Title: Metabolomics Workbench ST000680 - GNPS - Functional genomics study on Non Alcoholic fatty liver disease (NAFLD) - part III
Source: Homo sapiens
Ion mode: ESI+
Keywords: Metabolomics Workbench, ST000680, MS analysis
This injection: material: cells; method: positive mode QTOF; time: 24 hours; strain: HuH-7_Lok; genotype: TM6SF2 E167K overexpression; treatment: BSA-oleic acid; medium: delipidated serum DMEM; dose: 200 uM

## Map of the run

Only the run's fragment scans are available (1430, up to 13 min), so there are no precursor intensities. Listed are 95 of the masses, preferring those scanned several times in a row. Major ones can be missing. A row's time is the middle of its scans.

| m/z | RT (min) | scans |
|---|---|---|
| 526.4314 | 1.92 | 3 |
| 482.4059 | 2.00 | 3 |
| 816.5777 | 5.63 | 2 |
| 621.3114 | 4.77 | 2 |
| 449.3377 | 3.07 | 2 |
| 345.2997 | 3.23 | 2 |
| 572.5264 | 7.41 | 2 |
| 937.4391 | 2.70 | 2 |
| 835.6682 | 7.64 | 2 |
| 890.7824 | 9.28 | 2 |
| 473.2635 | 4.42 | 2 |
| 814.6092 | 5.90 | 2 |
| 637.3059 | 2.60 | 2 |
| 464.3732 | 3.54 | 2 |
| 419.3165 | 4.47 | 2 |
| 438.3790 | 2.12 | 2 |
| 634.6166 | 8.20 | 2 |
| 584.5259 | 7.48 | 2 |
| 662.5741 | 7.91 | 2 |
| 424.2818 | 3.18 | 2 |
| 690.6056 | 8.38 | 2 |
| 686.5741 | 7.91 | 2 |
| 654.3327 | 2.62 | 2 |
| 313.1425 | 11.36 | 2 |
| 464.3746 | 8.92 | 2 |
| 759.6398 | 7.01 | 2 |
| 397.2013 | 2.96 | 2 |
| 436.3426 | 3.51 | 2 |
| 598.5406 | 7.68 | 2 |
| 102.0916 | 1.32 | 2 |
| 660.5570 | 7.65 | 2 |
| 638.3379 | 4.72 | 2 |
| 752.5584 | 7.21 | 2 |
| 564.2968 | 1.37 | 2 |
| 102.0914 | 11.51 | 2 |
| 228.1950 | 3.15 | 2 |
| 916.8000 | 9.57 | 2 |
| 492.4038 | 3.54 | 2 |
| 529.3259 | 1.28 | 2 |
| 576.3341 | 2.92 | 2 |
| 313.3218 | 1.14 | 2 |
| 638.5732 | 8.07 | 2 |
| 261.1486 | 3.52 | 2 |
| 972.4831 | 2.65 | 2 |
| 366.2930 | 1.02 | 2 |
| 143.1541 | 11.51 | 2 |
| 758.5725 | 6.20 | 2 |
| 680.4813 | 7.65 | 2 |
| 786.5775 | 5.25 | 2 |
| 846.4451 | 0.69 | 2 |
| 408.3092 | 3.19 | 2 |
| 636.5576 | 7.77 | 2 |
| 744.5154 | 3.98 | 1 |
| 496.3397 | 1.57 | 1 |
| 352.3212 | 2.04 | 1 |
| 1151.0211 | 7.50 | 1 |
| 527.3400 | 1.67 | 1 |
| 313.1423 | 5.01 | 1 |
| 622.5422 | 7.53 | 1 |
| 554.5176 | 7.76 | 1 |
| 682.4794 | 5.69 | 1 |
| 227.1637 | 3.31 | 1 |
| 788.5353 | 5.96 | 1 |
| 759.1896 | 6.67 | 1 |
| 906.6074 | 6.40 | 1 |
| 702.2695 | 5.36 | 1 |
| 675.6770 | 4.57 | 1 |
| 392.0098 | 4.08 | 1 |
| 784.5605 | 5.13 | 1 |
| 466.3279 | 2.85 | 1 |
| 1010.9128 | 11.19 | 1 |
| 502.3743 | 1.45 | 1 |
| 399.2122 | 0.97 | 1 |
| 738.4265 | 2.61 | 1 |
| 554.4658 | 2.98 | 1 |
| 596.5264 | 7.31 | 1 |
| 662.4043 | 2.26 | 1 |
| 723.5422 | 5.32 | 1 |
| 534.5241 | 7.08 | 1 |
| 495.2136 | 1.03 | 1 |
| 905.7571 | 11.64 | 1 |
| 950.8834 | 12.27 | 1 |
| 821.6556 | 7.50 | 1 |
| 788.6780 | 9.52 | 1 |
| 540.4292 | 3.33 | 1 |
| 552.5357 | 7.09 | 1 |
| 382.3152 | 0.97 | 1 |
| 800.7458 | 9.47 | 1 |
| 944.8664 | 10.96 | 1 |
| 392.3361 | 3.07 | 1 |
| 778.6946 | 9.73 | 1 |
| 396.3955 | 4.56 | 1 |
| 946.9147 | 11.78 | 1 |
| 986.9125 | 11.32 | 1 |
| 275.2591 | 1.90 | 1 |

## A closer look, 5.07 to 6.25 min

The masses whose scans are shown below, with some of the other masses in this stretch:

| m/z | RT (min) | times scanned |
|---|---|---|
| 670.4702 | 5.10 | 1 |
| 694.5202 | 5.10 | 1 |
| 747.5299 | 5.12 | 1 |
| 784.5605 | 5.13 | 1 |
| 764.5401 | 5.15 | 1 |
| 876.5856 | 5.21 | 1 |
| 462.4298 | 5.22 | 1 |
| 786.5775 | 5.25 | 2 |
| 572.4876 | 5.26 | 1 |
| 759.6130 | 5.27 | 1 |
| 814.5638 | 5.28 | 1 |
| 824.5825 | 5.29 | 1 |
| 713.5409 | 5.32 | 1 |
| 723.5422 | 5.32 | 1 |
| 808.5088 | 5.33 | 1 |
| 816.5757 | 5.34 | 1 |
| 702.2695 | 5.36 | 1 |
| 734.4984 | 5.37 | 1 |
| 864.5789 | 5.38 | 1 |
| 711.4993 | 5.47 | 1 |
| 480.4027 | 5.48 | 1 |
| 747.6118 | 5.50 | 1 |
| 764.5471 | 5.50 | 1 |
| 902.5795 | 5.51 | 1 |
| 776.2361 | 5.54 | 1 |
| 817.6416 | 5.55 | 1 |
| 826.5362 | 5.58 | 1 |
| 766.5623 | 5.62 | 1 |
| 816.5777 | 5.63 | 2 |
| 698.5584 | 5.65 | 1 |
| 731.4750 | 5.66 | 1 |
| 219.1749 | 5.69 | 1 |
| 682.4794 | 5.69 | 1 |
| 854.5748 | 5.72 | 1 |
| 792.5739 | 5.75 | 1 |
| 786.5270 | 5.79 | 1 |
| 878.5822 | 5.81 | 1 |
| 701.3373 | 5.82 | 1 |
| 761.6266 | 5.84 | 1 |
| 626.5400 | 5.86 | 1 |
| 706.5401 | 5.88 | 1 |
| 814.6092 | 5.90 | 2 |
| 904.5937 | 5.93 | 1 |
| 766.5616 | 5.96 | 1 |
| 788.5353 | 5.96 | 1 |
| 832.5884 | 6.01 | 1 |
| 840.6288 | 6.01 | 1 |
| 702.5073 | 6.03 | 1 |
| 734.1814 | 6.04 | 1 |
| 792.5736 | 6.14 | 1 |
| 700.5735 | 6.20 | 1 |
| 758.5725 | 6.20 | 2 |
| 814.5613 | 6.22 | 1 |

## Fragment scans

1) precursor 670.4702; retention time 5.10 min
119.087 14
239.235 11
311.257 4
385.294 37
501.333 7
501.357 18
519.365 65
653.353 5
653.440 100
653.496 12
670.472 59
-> Tentative composition C40H64NO7+.

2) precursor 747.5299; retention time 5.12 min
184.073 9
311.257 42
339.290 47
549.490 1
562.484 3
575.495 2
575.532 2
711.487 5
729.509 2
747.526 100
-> Candidate ion formulas, none certain: C39H76N2O9P+, score 0.18. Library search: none.

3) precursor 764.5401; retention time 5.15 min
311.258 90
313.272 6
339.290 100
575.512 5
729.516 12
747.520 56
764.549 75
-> No formula scored well. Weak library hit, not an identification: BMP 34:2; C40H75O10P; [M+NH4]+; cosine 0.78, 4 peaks.

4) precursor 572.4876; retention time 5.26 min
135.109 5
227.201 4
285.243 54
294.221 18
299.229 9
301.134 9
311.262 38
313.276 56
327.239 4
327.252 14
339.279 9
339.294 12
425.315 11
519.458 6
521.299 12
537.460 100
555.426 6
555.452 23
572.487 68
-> Tentative composition C33H66NO6+. This scan alone may not settle the call.

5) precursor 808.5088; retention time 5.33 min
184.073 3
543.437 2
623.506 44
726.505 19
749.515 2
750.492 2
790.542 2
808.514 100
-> Assigned product ions: 726.505 C40H73NO8P+, 623.506 C41H67O4+, 184.073 C5H15NO4P+. Likely formula C44H74NO10P ([M+H]+, ion C44H75NO10P+). Likely class: Glycerophospholipids.

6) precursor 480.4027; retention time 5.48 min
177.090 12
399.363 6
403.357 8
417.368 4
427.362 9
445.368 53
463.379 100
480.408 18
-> Fragments: 463.379 C29H51O4+, 445.368 C29H49O3+, 403.357 C27H47O2+, 177.090 C11H13O2+. Likely formula C29H50O4 ([M+NH4]+, ion C29H54NO4+).
Candidates for C29H50O4 [M+NH4]+, with the chance of each:
  16% CC1=C(CCC(C)(O)CCCC(C)CCCC(C)CCCC(C)C)C(=O)C2(C)OC2(C)C1=O
  15% Alpha-Tocospiro A, CC(=O)C1(O)C(C)=C(C)C(=O)C12CCC(C)(CCCC(C)CCCC(C)CCCC(C)C)O2
  10% CC1=C(C)C(=O)C2(CCC(C)(O)CCCC(C)CCCC(C)CCCC(C)C)OC2(C)C1=O
  7% CC1=C2CCC(C)(CCCC(C)CCCC(C)CCCC(C)C)OC23OC3(C)C(C)(O)C1=O
  5% CC(=O)C12OC(C)(CCCC(C)CCCC(C)CCCC(C)C)CCC1(O)C(=O)C(C)=C2C
  47% something else

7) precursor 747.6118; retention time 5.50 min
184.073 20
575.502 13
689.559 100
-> Candidate ion formulas, none certain: C41H83N2O9+, score 0.15. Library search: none.

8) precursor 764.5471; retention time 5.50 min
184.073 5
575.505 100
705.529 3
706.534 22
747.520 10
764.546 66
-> Assigned product ions: 747.520 C40H76O10P+, 575.505 C37H67O4+. PG 34:2, C40H75O10P, [M+NH4]+; phosphatidylglycerol (or its isomer BMP) by its class-specific fragments. Only the total of carbons and double bonds is known.

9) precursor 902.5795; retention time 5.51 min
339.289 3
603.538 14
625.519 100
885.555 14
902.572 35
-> Level 3: PI 38:5 | C47H81O13P | [M+NH4]+.

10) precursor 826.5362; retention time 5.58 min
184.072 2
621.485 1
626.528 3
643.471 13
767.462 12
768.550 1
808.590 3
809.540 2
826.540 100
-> Likely formula C46H78NO8P ([M+Na]+, ion C46H78NNaO8P+). Likely class: Glycerophospholipids.

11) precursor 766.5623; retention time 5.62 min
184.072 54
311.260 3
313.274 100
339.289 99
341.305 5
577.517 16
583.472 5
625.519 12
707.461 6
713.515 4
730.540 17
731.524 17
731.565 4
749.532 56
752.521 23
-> Peaks explained: 749.532 C40H78O10P+, 731.524 C40H76O9P+, 730.540 C40H77NO8P+, 339.289 C21H39O3+, 313.274 C19H37O3+, 184.072 C5H15NO4P+. Ion formula C40H81NO10P+; adduct and structure open. Likely class: Glycerophospholipids.

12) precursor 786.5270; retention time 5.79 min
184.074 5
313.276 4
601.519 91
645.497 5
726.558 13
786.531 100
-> Peaks explained: 601.519 C39H69O4+, 313.276 C19H37O3+. phosphatidylserine; PS 36:3; C42H76NO10P; [M+H]+.

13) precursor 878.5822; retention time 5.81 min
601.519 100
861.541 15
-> Likely formula C45H81O13P ([M+NH4]+, ion C45H85NO13P+). Likely class: Glycerophospholipids.

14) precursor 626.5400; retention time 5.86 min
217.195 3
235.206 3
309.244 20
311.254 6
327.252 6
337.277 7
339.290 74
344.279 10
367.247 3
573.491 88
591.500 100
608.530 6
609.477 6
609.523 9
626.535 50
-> Precursor loses H2O + NH3 to 591.500. Assigned product ions: 591.500 C37H67O5+, 573.491 C37H65O4+, 339.290 C21H39O3+, 309.244 C19H33O3+. Likely formula C37H68O6 ([M+NH4]+, ion C37H72NO6+). Likely class: Glycerolipids.

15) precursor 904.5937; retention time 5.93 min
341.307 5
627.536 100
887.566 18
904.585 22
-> Assigned product ions: 887.566 C47H84O13P+, 627.536 C41H71O4+. phosphatidylinositol; PI 38:4; C47H83O13P; [M+NH4]+. Sum composition; the individual chains are not resolved.

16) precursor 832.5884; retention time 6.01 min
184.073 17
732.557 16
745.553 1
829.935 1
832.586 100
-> Peaks explained: 745.553 C45H78O6P+, 184.073 C5H15NO4P+. Lipid: PC 40:7 (C48H82NO8P, [M+H]+).

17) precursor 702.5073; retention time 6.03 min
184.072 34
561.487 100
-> Fragments: 561.487 C36H65O4+, 184.072 C5H15NO4P+. Ion formula C38H73NO8P+; adduct and structure open. Likely class: Glycerophospholipids.

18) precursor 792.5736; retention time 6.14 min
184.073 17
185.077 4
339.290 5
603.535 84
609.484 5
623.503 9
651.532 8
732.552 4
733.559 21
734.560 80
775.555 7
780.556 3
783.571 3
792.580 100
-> Assigned ions: 651.532 C36H76O7P+, 609.484 C33H70O7P+, 603.535 C39H71O4+, 184.073 C5H15NO4P+. Ion formula C42H83NO10P+; adduct and structure open. Likely class: Glycerophospholipids.

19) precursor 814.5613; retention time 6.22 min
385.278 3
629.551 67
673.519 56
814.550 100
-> Tentative composition C42H82NNaO10P+. Another ion of the same compound would help confirm this.

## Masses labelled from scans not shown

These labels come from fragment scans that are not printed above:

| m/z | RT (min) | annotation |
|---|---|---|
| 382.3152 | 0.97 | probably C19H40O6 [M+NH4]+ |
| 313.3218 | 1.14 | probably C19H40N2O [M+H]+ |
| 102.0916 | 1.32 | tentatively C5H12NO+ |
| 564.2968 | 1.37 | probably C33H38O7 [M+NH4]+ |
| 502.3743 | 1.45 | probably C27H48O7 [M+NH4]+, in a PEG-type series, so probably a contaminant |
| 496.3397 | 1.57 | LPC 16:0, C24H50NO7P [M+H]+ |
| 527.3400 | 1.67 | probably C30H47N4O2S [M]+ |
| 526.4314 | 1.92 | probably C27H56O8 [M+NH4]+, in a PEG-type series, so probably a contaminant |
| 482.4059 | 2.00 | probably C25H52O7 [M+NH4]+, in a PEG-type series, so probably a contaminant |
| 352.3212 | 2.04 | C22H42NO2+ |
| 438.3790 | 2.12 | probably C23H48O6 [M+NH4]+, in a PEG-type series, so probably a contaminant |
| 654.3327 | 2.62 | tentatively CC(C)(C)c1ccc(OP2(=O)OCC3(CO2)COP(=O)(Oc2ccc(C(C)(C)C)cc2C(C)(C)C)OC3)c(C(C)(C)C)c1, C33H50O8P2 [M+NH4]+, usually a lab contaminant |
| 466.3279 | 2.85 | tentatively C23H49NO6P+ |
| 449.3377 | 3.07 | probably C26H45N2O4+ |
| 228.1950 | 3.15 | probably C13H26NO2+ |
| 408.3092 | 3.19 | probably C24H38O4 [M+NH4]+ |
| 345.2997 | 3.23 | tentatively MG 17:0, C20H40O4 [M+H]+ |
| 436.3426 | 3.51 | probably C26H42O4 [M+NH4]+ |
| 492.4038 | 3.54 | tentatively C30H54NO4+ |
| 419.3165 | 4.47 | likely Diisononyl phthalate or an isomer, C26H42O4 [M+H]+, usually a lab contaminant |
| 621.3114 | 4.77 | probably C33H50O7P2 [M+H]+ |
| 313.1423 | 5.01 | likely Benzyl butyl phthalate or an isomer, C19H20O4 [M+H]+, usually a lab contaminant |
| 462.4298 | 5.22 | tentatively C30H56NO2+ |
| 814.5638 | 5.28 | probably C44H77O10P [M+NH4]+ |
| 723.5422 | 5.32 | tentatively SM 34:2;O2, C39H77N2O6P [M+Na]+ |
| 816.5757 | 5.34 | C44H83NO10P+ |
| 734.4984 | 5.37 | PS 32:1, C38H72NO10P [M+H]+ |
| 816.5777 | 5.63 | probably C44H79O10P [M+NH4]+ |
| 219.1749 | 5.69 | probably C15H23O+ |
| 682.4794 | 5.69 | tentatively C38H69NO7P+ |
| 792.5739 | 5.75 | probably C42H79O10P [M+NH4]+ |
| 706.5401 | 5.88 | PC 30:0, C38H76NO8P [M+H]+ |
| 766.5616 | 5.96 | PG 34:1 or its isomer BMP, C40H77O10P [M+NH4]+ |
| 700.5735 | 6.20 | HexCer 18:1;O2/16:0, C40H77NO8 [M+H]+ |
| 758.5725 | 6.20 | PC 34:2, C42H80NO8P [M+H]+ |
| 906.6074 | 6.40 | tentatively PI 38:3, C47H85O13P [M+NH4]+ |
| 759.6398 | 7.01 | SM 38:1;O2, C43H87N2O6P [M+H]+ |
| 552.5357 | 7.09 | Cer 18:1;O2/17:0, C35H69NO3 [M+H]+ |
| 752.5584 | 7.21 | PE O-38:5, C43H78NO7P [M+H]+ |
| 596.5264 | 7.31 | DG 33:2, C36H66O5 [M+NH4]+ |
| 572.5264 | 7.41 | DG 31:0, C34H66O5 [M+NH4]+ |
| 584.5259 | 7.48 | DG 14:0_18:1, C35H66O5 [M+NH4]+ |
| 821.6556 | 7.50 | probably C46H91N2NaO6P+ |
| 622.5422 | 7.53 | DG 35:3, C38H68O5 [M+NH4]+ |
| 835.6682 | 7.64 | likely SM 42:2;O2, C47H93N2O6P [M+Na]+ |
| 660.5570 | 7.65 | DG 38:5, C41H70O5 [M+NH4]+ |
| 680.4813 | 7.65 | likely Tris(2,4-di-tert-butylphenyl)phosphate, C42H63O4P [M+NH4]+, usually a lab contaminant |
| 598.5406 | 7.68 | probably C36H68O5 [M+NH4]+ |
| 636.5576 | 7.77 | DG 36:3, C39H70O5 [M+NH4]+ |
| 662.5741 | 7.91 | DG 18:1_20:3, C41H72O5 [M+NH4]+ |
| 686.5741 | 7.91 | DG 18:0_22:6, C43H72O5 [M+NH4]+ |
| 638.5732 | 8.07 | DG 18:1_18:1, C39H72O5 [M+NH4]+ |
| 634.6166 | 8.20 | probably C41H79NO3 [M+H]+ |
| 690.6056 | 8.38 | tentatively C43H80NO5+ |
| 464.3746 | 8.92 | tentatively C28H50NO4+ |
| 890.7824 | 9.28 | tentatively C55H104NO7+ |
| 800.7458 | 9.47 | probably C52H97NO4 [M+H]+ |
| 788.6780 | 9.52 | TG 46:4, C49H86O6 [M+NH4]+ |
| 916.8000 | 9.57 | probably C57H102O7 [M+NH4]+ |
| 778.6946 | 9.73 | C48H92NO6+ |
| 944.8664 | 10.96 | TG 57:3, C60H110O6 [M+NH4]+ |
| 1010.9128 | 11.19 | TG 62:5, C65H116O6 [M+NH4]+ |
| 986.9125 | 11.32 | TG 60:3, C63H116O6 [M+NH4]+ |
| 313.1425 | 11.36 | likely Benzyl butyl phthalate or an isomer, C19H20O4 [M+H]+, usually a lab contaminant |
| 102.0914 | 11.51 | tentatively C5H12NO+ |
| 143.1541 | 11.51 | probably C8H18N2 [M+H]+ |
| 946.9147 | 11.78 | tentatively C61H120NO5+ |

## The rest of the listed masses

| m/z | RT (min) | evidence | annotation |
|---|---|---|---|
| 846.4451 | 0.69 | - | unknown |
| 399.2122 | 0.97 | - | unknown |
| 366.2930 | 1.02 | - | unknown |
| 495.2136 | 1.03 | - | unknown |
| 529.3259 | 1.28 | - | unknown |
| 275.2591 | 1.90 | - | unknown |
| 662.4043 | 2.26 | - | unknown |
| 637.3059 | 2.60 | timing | probably [M+H]+ of the molecule that gives 654.3327 (C33H50O8P2), usually a lab contaminant |
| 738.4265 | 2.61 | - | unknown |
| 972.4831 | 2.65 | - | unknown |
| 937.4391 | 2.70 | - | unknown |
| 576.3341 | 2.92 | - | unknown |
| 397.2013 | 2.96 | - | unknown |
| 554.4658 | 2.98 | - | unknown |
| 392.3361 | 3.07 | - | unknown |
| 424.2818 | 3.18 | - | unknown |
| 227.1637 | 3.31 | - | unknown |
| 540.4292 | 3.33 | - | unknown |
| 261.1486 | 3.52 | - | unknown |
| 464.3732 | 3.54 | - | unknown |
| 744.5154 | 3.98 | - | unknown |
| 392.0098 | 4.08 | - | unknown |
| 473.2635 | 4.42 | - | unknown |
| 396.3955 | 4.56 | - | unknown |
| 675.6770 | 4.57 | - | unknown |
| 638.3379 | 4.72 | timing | probably [M+NH4]+ of the molecule that gives 621.3114 (C33H50O7P2) |
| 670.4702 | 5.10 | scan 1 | tentatively C40H64NO7+ |
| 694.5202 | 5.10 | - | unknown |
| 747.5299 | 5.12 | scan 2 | unknown |
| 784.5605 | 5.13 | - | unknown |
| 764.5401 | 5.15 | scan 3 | unknown |
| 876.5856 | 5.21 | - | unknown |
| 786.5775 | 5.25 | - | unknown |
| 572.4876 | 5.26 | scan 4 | tentatively C33H66NO6+ |
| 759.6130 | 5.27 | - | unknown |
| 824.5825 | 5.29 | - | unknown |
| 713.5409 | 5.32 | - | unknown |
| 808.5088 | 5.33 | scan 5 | probably C44H74NO10P [M+H]+ |
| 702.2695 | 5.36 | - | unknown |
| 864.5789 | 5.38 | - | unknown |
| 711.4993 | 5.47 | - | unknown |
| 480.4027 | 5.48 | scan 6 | probably C29H50O4 [M+NH4]+ |
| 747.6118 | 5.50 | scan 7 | unknown |
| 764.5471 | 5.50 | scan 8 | PG 34:2 or its isomer BMP, C40H75O10P [M+NH4]+ |
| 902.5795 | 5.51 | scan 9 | PI 38:5, C47H81O13P [M+NH4]+ |
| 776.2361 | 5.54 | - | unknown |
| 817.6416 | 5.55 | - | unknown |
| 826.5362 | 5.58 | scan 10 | probably C46H78NO8P [M+Na]+ |
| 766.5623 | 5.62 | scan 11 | C40H81NO10P+ |
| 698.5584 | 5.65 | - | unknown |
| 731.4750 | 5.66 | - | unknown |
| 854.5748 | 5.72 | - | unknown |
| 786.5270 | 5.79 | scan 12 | PS 36:3, C42H76NO10P [M+H]+ |
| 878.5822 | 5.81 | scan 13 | probably C45H81O13P [M+NH4]+ |
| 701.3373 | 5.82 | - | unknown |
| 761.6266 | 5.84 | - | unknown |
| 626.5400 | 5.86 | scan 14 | probably C37H68O6 [M+NH4]+ |
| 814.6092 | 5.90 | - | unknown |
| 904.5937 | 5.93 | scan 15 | PI 38:4, C47H83O13P [M+NH4]+ |
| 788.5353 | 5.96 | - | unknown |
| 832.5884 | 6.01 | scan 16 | PC 40:7, C48H82NO8P [M+H]+ |
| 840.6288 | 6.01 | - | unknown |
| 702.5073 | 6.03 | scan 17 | C38H73NO8P+ |
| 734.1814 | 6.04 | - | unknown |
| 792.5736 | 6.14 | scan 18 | C42H83NO10P+ |
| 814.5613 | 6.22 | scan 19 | tentatively C42H82NNaO10P+ |
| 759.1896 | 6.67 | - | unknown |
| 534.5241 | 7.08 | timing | probably [M+H-H2O]+ of the molecule that gives 552.5357 (Cer 18:1;O2/17:0) |
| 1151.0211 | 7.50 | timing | probably [2M+NH4]+ of the molecule that gives 584.5259 (DG 14:0_18:1) |
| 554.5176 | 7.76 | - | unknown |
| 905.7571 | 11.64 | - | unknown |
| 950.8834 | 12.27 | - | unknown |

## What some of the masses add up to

- At 2.62 min, 2 masses probably come from one molecule, tentatively CC(C)(C)c1ccc(OP2(=O)OCC3(CO2)COP(=O)(Oc2ccc(C(C)(C)C)cc2C(C)(C)C)OC3)c(C(C)(C)C)c1 (C33H50O8P2), usually a lab contaminant: 654.3327 [M+NH4]+ and 637.3059 [M+H]+.
- At 4.77 min, 2 masses probably come from one molecule, C33H50O7P2: 621.3114 [M+H]+ and 638.3379 [M+NH4]+.
- At 7.09 min, 2 masses probably come from one molecule, Cer 18:1;O2/17:0 (C35H69NO3): 552.5357 [M+H]+ and 534.5241 [M+H-H2O]+.
- At 7.48 min, 2 masses probably come from one molecule, DG 14:0_18:1 (C35H66O5): 584.5259 [M+NH4]+ and 1151.0211 [2M+NH4]+.